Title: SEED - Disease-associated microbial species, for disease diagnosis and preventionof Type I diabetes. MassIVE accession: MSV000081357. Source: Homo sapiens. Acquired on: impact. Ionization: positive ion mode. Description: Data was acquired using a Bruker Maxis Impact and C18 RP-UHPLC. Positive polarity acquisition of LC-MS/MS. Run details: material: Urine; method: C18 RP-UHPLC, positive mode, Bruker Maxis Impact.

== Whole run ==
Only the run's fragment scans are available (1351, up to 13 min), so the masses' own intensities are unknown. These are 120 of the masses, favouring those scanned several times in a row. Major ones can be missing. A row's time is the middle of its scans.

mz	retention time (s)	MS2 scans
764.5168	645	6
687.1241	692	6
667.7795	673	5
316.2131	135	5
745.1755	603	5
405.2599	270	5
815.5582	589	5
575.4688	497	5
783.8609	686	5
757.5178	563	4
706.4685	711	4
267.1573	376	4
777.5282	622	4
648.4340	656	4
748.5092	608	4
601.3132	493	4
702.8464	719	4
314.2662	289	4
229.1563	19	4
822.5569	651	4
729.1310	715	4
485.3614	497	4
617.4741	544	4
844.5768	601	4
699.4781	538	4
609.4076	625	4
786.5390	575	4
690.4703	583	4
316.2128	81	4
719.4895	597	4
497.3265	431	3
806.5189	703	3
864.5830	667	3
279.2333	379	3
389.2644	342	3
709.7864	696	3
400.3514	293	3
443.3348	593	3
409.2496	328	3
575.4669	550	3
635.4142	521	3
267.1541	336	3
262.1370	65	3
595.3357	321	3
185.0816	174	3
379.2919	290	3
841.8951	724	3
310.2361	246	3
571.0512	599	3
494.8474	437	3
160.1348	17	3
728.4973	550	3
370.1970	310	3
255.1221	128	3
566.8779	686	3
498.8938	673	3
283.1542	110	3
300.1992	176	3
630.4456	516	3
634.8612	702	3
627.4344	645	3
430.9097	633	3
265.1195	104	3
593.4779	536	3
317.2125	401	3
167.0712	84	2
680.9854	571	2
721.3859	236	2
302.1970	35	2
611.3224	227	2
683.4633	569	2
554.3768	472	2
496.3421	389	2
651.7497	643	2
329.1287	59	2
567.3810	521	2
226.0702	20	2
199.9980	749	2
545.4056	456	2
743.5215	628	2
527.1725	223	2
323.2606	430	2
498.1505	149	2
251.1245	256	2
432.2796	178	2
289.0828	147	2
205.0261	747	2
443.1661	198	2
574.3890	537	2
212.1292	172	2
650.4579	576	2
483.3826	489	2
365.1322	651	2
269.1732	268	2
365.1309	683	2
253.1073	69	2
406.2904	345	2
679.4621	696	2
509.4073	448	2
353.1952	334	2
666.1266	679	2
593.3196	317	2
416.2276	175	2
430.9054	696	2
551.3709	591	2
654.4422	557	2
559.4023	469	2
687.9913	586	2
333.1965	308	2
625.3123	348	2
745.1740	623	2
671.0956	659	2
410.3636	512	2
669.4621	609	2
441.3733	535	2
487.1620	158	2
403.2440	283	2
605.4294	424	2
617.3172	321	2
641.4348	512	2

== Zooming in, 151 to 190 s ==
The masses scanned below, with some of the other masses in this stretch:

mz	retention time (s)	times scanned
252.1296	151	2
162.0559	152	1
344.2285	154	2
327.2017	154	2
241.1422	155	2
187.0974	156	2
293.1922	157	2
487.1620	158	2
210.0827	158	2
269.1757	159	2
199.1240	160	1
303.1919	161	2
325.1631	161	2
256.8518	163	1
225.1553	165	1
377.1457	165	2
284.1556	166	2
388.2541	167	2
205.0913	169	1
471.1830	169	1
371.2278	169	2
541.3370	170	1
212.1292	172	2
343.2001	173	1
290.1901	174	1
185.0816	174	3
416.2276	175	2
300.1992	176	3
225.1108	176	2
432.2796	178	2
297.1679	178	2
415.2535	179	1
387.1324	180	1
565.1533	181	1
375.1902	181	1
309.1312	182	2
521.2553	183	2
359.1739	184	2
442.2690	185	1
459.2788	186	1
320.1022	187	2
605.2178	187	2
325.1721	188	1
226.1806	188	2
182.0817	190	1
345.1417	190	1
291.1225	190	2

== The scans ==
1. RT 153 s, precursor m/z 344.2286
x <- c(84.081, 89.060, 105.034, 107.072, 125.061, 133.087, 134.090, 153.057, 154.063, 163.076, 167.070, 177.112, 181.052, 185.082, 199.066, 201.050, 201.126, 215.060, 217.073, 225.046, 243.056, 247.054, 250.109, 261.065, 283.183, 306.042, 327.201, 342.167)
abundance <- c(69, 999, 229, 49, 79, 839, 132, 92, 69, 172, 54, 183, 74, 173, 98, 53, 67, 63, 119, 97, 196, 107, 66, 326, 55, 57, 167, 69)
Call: Likely heptaethylene glycol, OCCOCCOCCOCCOCCOCCOCCO (C14H30O8, [M+NH4]+).
Assigned peaks: 89.060 C4H9O2+ | 105.034 C7H5O+ | 107.072 C4H11O3+ | 125.061 C7H9O2+ | 133.087 C6H13O3+ | 163.076 C10H11O2+ | 167.070 C9H11O3+ | 177.112 C8H17O4+ | 185.082 C9H13O4+ | 327.201 C14H31O8+ (NH3 lost)
Possible structures for C14H30O8 [M+NH4]+ (probability): heptaethylene glycol, OCCOCCOCCOCCOCCOCCOCCO (0.72) | none of these (0.28)

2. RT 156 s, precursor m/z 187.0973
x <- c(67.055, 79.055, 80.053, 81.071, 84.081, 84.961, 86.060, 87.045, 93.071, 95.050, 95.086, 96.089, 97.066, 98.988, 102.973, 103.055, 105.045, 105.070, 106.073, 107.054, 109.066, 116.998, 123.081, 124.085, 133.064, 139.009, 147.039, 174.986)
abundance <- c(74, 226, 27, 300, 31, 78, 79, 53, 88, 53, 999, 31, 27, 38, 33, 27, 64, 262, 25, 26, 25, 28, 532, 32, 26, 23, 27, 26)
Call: Best ion formula, uncertain: C9H15O4+. This scan alone may not settle the call.
Assigned peaks: 67.055 C5H7+ | 79.055 C6H7+ | 81.071 C6H9+ | 87.045 C4H7O2+ | 93.071 C7H9+ (C2H6O4 lost) | 95.050 C6H7O+ (C3H8O3 lost) | 95.086 C7H11+ (C2H4O4 lost) | 105.070 C8H9+ | 123.081 C8H11O+ (CH2O2 + H2O lost)

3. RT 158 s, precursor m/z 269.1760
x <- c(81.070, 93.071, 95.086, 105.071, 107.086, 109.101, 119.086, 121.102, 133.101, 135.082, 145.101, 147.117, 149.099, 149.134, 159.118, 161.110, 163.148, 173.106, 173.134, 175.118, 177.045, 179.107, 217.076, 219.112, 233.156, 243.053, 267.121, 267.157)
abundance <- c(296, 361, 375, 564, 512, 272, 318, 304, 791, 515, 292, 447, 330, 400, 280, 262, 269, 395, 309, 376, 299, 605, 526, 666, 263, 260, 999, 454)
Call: Best ion formula, uncertain: C15H25O4+.
Assigned peaks: 81.070 C6H9+ | 93.071 C7H9+ | 95.086 C7H11+ | 105.071 C8H9+ | 107.086 C8H11+ | 109.101 C8H13+ | 119.086 C9H11+ | 121.102 C9H13+ | 133.101 C10H13+ | 135.082 C9H11O+ | 145.101 C11H13+ | 147.117 C11H15+ | 149.134 C11H17+ | 159.118 C12H15+ | 163.148 C12H19+ | 173.134 C13H17+ | 179.107 C11H15O2+ (C4H10O2 lost) | 233.156 C15H21O2+ (2 H2O lost)
Possible structures for C15H24O4 [M+H]+ (probability): Deoxydihydro-artemisinin, CC1CCC2C(C)C(O)OC3OC4(C)CCC1C32O4 (0.22) | none of these (0.78)

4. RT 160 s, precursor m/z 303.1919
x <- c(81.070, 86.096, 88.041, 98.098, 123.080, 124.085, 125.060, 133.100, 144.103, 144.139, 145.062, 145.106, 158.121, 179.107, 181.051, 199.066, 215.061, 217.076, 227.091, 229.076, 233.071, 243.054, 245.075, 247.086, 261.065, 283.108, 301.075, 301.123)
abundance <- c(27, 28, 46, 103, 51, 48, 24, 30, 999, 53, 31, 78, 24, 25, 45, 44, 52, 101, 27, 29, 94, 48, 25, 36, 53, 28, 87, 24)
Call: Likely formula C14H26N2O5 ([M+H]+, ion C14H27N2O5+).
Assigned peaks: 88.041 C3H6NO2+ | 98.098 C6H12N+ | 123.080 C8H11O+ | 144.103 C7H14NO2+ | 144.139 C8H18NO+

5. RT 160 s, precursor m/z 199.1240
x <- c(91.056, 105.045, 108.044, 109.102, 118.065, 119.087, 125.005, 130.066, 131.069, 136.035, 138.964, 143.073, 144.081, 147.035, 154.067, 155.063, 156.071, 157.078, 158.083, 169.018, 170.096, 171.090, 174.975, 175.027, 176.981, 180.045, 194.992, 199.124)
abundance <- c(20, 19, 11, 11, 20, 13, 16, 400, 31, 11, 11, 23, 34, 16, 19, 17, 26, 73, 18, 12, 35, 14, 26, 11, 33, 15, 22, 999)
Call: Best ion formula, uncertain: C13H15N2+.
Assigned peaks: 91.056 C7H7+ | 105.045 C6H5N2+ (C7H10 lost) | 118.065 C8H8N+ (C5H7N lost) | 130.066 C9H8N+ (C4H7N lost) | 144.081 C10H10N+ (C3H5N lost) | 154.067 C11H8N+ (C2H7N lost) | 170.096 C12H12N+ (CH3N lost) | 199.124 C13H15N2+ precursor

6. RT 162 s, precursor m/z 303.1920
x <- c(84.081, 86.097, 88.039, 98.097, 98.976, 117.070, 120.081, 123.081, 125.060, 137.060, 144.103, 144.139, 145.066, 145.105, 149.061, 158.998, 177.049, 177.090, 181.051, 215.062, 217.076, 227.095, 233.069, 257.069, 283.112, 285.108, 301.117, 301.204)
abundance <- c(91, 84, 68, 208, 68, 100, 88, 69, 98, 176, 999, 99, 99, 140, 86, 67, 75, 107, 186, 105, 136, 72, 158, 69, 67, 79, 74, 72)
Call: Likely formula C14H26N2O5 ([M+H]+, ion C14H27N2O5+). This scan alone may not settle the call.
Assigned peaks: 84.081 C5H10N+ | 86.097 C5H12N+ | 88.039 C3H6NO2+ | 98.097 C6H12N+ | 117.070 C9H9+ | 120.081 C8H10N+ | 123.081 C8H11O+ | 125.060 C7H9O2+ | 137.060 C8H9O2+ | 144.103 C7H14NO2+ | 144.139 C8H18NO+ | 145.066 C10H9O+ | 149.061 C9H9O2+ | 177.049 C5H9N2O5+ | 177.090 C11H13O2+

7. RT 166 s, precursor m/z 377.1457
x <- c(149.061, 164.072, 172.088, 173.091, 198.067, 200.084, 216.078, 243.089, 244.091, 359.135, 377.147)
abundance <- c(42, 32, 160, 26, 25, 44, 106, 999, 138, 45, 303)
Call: [M+H]+ of C17H20N4O6: Riboflavin, Cc1cc2nc3c(=O)[nH]c(=O)nc-3n(CC(O)C(O)C(O)CO)c2cc1C. Likely class: Pteridines and derivatives.
Assigned peaks: 149.061 C9H9O2+ | 216.078 C11H10N3O2+ | 359.135 C17H19N4O5+ (H2O lost) | 377.147 C17H21N4O6+ precursor
Possible structures for C17H20N4O6 [M+H]+ (probability): Riboflavin, Cc1cc2nc3c(=O)[nH]c(=O)nc-3n(CC(O)C(O)C(O)CO)c2cc1C (0.95) | none of these (0.05)

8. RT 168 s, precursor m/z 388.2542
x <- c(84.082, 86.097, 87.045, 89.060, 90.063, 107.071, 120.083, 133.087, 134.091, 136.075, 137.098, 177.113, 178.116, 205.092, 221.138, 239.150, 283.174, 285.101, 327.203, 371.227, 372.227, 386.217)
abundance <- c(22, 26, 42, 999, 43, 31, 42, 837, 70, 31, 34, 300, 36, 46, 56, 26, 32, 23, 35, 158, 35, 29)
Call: Likely Octaethylene glycol, OCCOCCOCCOCCOCCOCCOCCOCCO (C16H34O9, [M+NH4]+). Likely class: Organooxygen compounds.
Assigned peaks: 87.045 C4H7O2+ | 89.060 C4H9O2+ | 133.087 C6H13O3+ | 177.113 C8H17O4+ | 371.227 C16H35O9+ (NH3 lost)
Possible structures for C16H34O9 [M+NH4]+ (probability): Octaethylene glycol, OCCOCCOCCOCCOCCOCCOCCOCCO (0.87) | none of these (0.13)

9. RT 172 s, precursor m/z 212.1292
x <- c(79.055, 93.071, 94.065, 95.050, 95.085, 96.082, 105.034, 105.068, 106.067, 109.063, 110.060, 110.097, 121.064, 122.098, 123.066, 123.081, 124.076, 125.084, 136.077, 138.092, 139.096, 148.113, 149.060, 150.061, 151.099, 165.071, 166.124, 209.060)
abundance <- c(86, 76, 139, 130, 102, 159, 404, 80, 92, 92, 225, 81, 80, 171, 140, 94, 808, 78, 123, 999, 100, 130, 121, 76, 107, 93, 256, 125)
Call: Likely formula C11H17NO3 ([M+H]+, ion C11H18NO3+).
Assigned peaks: 79.055 C6H7+ | 93.071 C7H9+ | 94.065 C6H8N+ | 95.050 C6H7O+ | 95.085 C7H11+ | 96.082 C6H10N+ | 105.034 C7H5O+ | 105.068 C8H9+ | 106.067 C7H8N+ | 109.063 C7H9O+ | 110.060 C6H8NO+ | 110.097 C7H12N+ | 121.064 C8H9O+ (C3H9NO2 lost) | 122.098 C8H12N+ (C3H6O3 lost) | 123.081 C8H11O+ (C3H7NO2 lost) | 124.076 C7H10NO+ (C4H8O2 lost) | 136.077 C8H10NO+ (C3H8O2 lost) | 138.092 C8H12NO+ (C3H6O2 lost) | 148.113 C10H14N+ (CH2O2 + H2O lost) | 149.060 C9H9O2+ | 166.124 C10H16NO+ (CH2O2 lost)

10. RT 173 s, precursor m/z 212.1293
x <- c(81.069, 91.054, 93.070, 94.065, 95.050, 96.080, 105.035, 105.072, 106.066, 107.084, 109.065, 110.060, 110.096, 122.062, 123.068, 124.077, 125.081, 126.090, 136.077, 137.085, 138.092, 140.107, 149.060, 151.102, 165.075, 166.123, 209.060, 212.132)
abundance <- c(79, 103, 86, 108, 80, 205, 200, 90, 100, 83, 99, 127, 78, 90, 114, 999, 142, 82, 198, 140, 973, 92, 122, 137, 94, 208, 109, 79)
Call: Likely formula C11H17NO3 ([M+H]+, ion C11H18NO3+).
Assigned peaks: 81.069 C6H9+ | 91.054 C7H7+ | 93.070 C7H9+ | 94.065 C6H8N+ | 95.050 C6H7O+ | 96.080 C6H10N+ | 105.035 C7H5O+ | 106.066 C7H8N+ | 107.084 C8H11+ | 109.065 C7H9O+ | 110.060 C6H8NO+ | 110.096 C7H12N+ | 124.077 C7H10NO+ (C4H8O2 lost) | 126.090 C7H12NO+ (C4H6O2 lost) | 136.077 C8H10NO+ (C3H8O2 lost) | 138.092 C8H12NO+ (C3H6O2 lost) | 140.107 C8H14NO+ (C3H4O2 lost) | 149.060 C9H9O2+ | 166.123 C10H16NO+ (CH2O2 lost)

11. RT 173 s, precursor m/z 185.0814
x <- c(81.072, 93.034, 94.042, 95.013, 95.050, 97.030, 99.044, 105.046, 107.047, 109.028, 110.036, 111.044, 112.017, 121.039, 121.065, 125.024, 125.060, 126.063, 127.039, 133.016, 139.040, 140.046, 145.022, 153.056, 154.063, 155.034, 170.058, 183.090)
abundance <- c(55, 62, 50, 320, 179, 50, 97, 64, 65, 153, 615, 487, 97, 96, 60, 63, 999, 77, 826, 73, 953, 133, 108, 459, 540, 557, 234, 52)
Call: Likely formula C9H12O4 ([M+H]+, ion C9H13O4+). Likely class: Phenols.
Assigned peaks: 93.034 C6H5O+ (C3H8O3 lost) | 95.013 C5H3O2+ (C4H10O2 lost) | 95.050 C6H7O+ (C3H6O3 lost) | 97.030 C5H5O2+ (C4H8O2 lost) | 99.044 C5H7O2+ (C4H6O2 lost) | 109.028 C6H5O2+ (C3H8O2 lost) | 111.044 C6H7O2+ (C3H6O2 lost) | 121.065 C8H9O+ (CH2O2 + H2O lost) | 125.024 C6H5O3+ (C3H8O lost) | 125.060 C7H9O2+ (C2H4O2 lost) | 127.039 C6H7O3+ (C3H6O lost) | 139.040 C7H7O3+ (C2H6O lost) | 153.056 C8H9O3+ (CH4O lost) | 155.034 C7H7O4+ (C2H6 lost)
Possible structures for C9H12O4 [M+H]+ (probability): 3,4,5-Trimethoxyphenol, COc1cc(O)cc(OC)c1OC (0.37) | 2,4,5-trimethoxyphenol, COc1cc(OC)c(OC)cc1O (0.06) | 2,3,5-trimethoxyphenol, COc1cc(O)c(OC)c(OC)c1 (0.06) | none of these (0.51)

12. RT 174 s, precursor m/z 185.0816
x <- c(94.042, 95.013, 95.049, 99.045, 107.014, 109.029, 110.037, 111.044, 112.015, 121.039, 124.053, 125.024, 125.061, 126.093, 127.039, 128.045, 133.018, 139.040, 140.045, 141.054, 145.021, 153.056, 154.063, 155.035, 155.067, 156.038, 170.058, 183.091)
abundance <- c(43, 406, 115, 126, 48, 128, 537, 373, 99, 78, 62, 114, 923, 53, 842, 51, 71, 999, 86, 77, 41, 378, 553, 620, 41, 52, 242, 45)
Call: Likely formula C9H12O4 ([M+H]+, ion C9H13O4+).
Assigned peaks: 95.013 C5H3O2+ (C4H10O2 lost) | 95.049 C6H7O+ (C3H6O3 lost) | 99.045 C5H7O2+ (C4H6O2 lost) | 109.029 C6H5O2+ (C3H8O2 lost) | 111.044 C6H7O2+ (C3H6O2 lost) | 125.024 C6H5O3+ (C3H8O lost) | 125.061 C7H9O2+ (C2H4O2 lost) | 127.039 C6H7O3+ (C3H6O lost) | 139.040 C7H7O3+ (C2H6O lost) | 141.054 C7H9O3+ (C2H4O lost) | 153.056 C8H9O3+ (CH4O lost) | 155.035 C7H7O4+ (C2H6 lost)
Possible structures for C9H12O4 [M+H]+ (probability): 3,4,5-Trimethoxyphenol, COc1cc(O)cc(OC)c1OC (0.18) | 2,4,5-trimethoxyphenol, COc1cc(OC)c(OC)cc1O (0.18) | 2,3,5-trimethoxyphenol, COc1cc(O)c(OC)c(OC)c1 (0.06) | 2,4,6-trimethoxycyclohexa-2,5-dien-1-one, COC1=CC(OC)C=C(OC)C1=O (0.05) | none of these (0.53)

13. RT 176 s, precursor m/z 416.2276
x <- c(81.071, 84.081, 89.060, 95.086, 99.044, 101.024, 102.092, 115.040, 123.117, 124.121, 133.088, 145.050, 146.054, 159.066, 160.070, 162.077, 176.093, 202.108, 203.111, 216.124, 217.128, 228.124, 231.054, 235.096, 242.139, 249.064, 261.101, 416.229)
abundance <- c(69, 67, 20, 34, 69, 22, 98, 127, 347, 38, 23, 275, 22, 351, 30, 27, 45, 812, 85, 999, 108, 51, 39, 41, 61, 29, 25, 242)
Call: Likely formula C20H33NO8 ([M+H]+, ion C20H34NO8+).
Assigned peaks: 81.071 C6H9+ | 84.081 C5H10N+ | 99.044 C5H7O2+ | 102.092 C5H12NO+ | 115.040 C5H7O3+ | 123.117 C9H15+ | 145.050 C6H9O4+ | 159.066 C7H11O4+ | 176.093 C7H14NO4+ | 202.108 C9H16NO4+ | 216.124 C10H18NO4+ | 228.124 C11H18NO4+ | 242.139 C12H20NO4+ | 416.229 C20H34NO8+ precursor
Possible structures for C20H33NO8 [M+H]+ (probability): COC(=O)CCC(=O)OCCN1C(C)(C)CC(OC(=O)CCC(=O)O)CC1(C)C (in silico) (0.17) | none of these (0.83)

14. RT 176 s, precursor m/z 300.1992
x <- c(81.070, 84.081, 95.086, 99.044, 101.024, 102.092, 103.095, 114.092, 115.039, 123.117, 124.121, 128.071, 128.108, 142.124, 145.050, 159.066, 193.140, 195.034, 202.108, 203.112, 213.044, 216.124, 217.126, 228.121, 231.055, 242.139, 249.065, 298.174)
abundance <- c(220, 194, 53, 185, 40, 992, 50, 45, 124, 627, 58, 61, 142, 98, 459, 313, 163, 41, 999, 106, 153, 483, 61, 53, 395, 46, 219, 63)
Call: Probably not a sample metabolite as such: magnesium adduct ion, MgC12H31NO4Na+.

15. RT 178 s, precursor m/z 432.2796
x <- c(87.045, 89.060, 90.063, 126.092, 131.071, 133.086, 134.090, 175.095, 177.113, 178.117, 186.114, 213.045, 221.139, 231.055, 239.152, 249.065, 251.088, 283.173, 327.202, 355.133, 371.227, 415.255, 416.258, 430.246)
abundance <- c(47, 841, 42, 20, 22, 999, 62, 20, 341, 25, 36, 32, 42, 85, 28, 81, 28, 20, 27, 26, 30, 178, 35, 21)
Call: Likely Nonaethylene glycol, OCCOCCOCCOCCOCCOCCOCCOCCOCCO (C18H38O10, [M+NH4]+). Likely class: Organooxygen compounds.
Assigned peaks: 87.045 C4H7O2+ | 89.060 C4H9O2+ | 133.086 C6H13O3+ | 177.113 C8H17O4+ | 221.139 C10H21O5+ | 415.255 C18H39O10+ (NH3 lost)
Possible structures for C18H38O10 [M+NH4]+ (probability): Nonaethylene glycol, OCCOCCOCCOCCOCCOCCOCCOCCOCCO (0.85) | none of these (0.15)

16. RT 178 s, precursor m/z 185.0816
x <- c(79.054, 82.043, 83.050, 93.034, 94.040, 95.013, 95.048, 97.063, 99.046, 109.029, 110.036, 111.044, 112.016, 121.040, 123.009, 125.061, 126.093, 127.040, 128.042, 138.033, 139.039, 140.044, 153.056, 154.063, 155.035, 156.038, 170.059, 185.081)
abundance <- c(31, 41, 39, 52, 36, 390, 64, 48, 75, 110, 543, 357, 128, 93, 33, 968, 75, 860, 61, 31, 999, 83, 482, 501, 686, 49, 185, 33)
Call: Likely formula C9H12O4 ([M+H]+, ion C9H13O4+).
Assigned peaks: 93.034 C6H5O+ (C3H8O3 lost) | 95.013 C5H3O2+ (C4H10O2 lost) | 95.048 C6H7O+ (C3H6O3 lost) | 97.063 C6H9O+ (C3H4O3 lost) | 99.046 C5H7O2+ (C4H6O2 lost) | 109.029 C6H5O2+ (C3H8O2 lost) | 111.044 C6H7O2+ (C3H6O2 lost) | 125.061 C7H9O2+ (C2H4O2 lost) | 127.040 C6H7O3+ (C3H6O lost) | 139.039 C7H7O3+ (C2H6O lost) | 153.056 C8H9O3+ (CH4O lost) | 155.035 C7H7O4+ (C2H6 lost) | 185.081 C9H13O4+ precursor
Possible structures for C9H12O4 [M+H]+ (probability): 3,4,5-Trimethoxyphenol, COc1cc(O)cc(OC)c1OC (0.18) | 2,4,5-trimethoxyphenol, COc1cc(OC)c(OC)cc1O (0.18) | 2,3,5-trimethoxyphenol, COc1cc(O)c(OC)c(OC)c1 (0.06) | 2,4,6-trimethoxycyclohexa-2,5-dien-1-one, COC1=CC(OC)C=C(OC)C1=O (0.05) | none of these (0.53)

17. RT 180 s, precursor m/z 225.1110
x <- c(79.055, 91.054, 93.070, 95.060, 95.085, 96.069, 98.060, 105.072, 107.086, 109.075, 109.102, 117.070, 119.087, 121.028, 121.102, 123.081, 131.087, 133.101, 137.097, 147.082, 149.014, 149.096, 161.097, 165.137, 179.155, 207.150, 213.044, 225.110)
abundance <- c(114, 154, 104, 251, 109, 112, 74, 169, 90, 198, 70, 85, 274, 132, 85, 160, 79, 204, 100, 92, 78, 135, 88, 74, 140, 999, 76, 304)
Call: Best ion formula, uncertain: C10H18NaO4+. This scan alone may not settle the call.

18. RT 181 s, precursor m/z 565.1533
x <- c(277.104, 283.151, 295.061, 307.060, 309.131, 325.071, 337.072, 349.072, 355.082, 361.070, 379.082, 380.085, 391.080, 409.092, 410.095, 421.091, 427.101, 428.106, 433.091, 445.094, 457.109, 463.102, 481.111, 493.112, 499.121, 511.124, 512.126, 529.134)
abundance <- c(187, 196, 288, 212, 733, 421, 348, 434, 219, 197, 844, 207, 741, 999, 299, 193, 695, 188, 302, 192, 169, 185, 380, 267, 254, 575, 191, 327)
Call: Composition C26H29O14+; not identified further.
Assigned peaks: 295.061 C17H11O5+ | 307.060 C18H11O5+ | 325.071 C18H13O6+ | 337.072 C19H13O6+ | 355.082 C19H15O7+ | 421.091 C23H17O8+ | 427.101 C22H19O9+ | 433.091 C24H17O8+ | 457.109 C23H21O10+ | 463.102 C25H19O9+ | 481.111 C25H21O10+ | 493.112 C26H21O10+ | 499.121 C25H23O11+ | 511.124 C26H23O11+ (3 H2O lost) | 529.134 C26H25O12+ (2 H2O lost)

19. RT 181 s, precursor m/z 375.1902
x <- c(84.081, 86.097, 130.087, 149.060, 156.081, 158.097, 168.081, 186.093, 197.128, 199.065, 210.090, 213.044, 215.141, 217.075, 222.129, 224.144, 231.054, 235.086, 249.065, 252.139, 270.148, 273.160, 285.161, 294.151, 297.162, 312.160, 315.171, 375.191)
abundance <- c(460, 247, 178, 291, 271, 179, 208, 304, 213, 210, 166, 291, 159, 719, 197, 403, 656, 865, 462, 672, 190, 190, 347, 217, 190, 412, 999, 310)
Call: Likely formula C20H26N2O5 ([M+H]+, ion C20H27N2O5+). This scan alone may not settle the call.
Assigned peaks: 84.081 C5H10N+ | 86.097 C5H12N+ | 130.087 C6H12NO2+ | 149.060 C9H9O2+ | 156.081 C11H10N+ | 158.097 C11H12N+ | 168.081 C12H10N+ | 186.093 C12H12NO+ | 197.128 C10H17N2O2+ | 210.090 C14H12NO+ | 222.129 C16H16N+ | 224.144 C16H18N+ | 252.139 C17H18NO+ | 270.148 C17H20NO2+ | 273.160 C16H21N2O2+ | 285.161 C17H21N2O2+ (C3H6O3 lost) | 294.151 C19H20NO2+ | 297.162 C18H21N2O2+ (C2H6O3 lost) | 312.160 C19H22NO3+ (CH5NO2 lost) | 315.171 C18H23N2O3+ (C2H4O2 lost) | 375.191 C20H27N2O5+ precursor

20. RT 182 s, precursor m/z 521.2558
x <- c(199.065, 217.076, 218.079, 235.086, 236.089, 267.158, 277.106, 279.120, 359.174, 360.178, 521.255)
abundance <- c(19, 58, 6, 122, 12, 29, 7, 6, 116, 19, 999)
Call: Best ion formula, uncertain: C22H42NaO12+. This ion alone may not settle the call.

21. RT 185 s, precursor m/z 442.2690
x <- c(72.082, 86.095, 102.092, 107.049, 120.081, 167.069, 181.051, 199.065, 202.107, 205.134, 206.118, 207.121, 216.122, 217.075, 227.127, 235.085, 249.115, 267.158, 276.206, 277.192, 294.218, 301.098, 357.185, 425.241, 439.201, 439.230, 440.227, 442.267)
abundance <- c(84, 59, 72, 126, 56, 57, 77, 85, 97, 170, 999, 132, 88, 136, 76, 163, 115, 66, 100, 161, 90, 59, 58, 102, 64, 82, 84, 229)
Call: Likely formula C25H35N3O4 ([M+H]+, ion C25H36N3O4+). This scan alone may not settle the call.
Assigned peaks: 72.082 C4H10N+ | 86.095 C5H12N+ | 102.092 C5H12NO+ | 107.049 C7H7O+ | 120.081 C8H10N+ | 167.069 C9H11O3+ | 181.051 C9H9O4+ | 202.107 C9H16NO4+ | 205.134 C12H17N2O+ | 206.118 C12H16NO2+ | 216.122 C10H18NO4+ | 217.075 C15H9N2+ | 227.127 C12H19O4+ | 235.085 C15H11N2O+ | 267.158 C15H23O4+ | 276.206 C16H26N3O+ | 294.218 C16H28N3O2+ | 425.241 C25H33N2O4+ (NH3 lost) | 442.267 C25H36N3O4+ precursor
Possible structures for C25H35N3O4 [M+H]+ (probability): NCCCCN(CCCNC(=O)CCc1ccc(O)cc1)C(=O)CCc1ccc(O)cc1 (in silico) (0.09) | O=C(CCc1ccc(O)cc1)NCCCCNCCCNC(=O)CCc1ccc(O)cc1 (in silico) (0.04) | none of these (0.87)

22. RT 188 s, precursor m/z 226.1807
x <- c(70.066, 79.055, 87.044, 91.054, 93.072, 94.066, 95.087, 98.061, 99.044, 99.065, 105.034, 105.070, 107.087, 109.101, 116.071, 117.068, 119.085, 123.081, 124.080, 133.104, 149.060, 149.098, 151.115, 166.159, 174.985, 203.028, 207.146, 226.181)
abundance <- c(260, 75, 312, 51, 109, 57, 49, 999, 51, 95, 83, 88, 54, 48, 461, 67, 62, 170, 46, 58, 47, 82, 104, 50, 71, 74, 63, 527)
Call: Likely formula C13H23NO2 ([M+H]+, ion C13H24NO2+).
Assigned peaks: 70.066 C4H8N+ | 79.055 C6H7+ | 87.044 C4H7O2+ | 91.054 C7H7+ | 93.072 C7H9+ | 94.066 C6H8N+ | 95.087 C7H11+ | 98.061 C5H8NO+ | 99.044 C5H7O2+ | 105.034 C7H5O+ | 105.070 C8H9+ | 107.087 C8H11+ | 109.101 C8H13+ | 116.071 C5H10NO2+ | 119.085 C9H11+ | 123.081 C8H11O+ | 166.159 C11H20N+ (C2H4O2 lost) | 226.181 C13H24NO2+ precursor
Possible structures for C13H23NO2 [M+H]+ (probability): CC(C)(C)C1=CCN(CCCC(=O)O)CC1 (in silico) (0.11) | none of these (0.89)

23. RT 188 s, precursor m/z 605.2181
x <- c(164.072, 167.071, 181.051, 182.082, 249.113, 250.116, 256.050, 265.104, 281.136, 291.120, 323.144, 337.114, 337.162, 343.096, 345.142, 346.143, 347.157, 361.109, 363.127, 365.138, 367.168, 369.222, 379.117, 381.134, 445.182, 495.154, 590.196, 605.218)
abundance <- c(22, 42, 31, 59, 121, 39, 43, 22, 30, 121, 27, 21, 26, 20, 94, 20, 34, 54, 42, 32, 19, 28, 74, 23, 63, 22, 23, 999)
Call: Tentatively Lyoniresinol 9'-glucoside, COc1cc(C2c3c(cc(OC)c(O)c3OC)CC(CO)C2COC2OC(CO)C(O)C(O)C2O)cc(OC)c1O or a related isomer (C28H38O13, [M+Na]+).
Assigned peaks: 167.071 C9H11O3+ | 181.051 C9H9O4+ | 343.096 C13H20NaO9+ | 347.157 C12H27O11+ | 367.168 C26H23O2+ | 495.154 C23H27O12+ | 605.218 C28H38NaO13+ precursor

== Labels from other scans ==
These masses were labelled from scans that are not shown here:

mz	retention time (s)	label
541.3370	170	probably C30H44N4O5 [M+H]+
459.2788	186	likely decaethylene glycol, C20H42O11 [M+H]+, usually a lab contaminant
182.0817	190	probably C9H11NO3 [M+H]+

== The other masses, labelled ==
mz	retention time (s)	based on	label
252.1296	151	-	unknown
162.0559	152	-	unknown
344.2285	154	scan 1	likely heptaethylene glycol, C14H30O8 [M+NH4]+, usually a lab contaminant
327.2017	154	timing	probably [M+H]+ of the molecule that gives 344.2285 (likely heptaethylene glycol), usually a lab contaminant
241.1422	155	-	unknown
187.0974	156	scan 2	tentatively C9H15O4+
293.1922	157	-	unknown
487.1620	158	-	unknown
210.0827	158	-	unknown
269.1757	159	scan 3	tentatively C15H25O4+
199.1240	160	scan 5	tentatively C13H15N2+
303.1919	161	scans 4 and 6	probably C14H26N2O5 [M+H]+
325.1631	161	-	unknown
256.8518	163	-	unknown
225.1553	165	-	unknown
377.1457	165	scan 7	Riboflavin, C17H20N4O6 [M+H]+
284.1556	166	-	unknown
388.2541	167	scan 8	likely Octaethylene glycol, C16H34O9 [M+NH4]+, usually a lab contaminant
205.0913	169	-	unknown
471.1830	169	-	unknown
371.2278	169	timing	probably [M+H]+ of the molecule that gives 388.2541 (likely Octaethylene glycol), usually a lab contaminant
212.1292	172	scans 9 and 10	probably C11H17NO3 [M+H]+
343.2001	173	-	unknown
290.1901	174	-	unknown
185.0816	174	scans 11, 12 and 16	probably C9H12O4 [M+H]+
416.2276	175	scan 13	probably C20H33NO8 [M+H]+
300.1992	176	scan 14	probably a magnesium adduct ion
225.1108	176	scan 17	tentatively C10H18NaO4+
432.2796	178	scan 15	likely Nonaethylene glycol, C18H38O10 [M+NH4]+, usually a lab contaminant
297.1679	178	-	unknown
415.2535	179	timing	probably [M+H]+ of the molecule that gives 432.2796 (likely Nonaethylene glycol), usually a lab contaminant
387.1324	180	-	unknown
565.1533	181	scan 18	C26H29O14+
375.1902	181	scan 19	probably C20H26N2O5 [M+H]+
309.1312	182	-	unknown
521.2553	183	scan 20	tentatively C22H42NaO12+
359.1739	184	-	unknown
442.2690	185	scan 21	probably C25H35N3O4 [M+H]+
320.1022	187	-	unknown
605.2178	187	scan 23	tentatively Lyoniresinol 9'-glucoside or an isomer, C28H38O13 [M+Na]+
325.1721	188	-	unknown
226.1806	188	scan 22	probably C13H23NO2 [M+H]+
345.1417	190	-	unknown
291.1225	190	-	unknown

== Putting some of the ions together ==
- At 154 s, 2 masses probably come from one molecule, likely heptaethylene glycol (C14H30O8), usually a lab contaminant: 344.2285 [M+NH4]+ and 327.2017 [M+H]+.
- At 167 s, 2 masses probably come from one molecule, likely Octaethylene glycol (C16H34O9), usually a lab contaminant: 388.2541 [M+NH4]+ and 371.2278 [M+H]+.
- At 178 s, 2 masses probably come from one molecule, likely Nonaethylene glycol (C18H38O10), usually a lab contaminant: 432.2796 [M+NH4]+ and 415.2535 [M+H]+.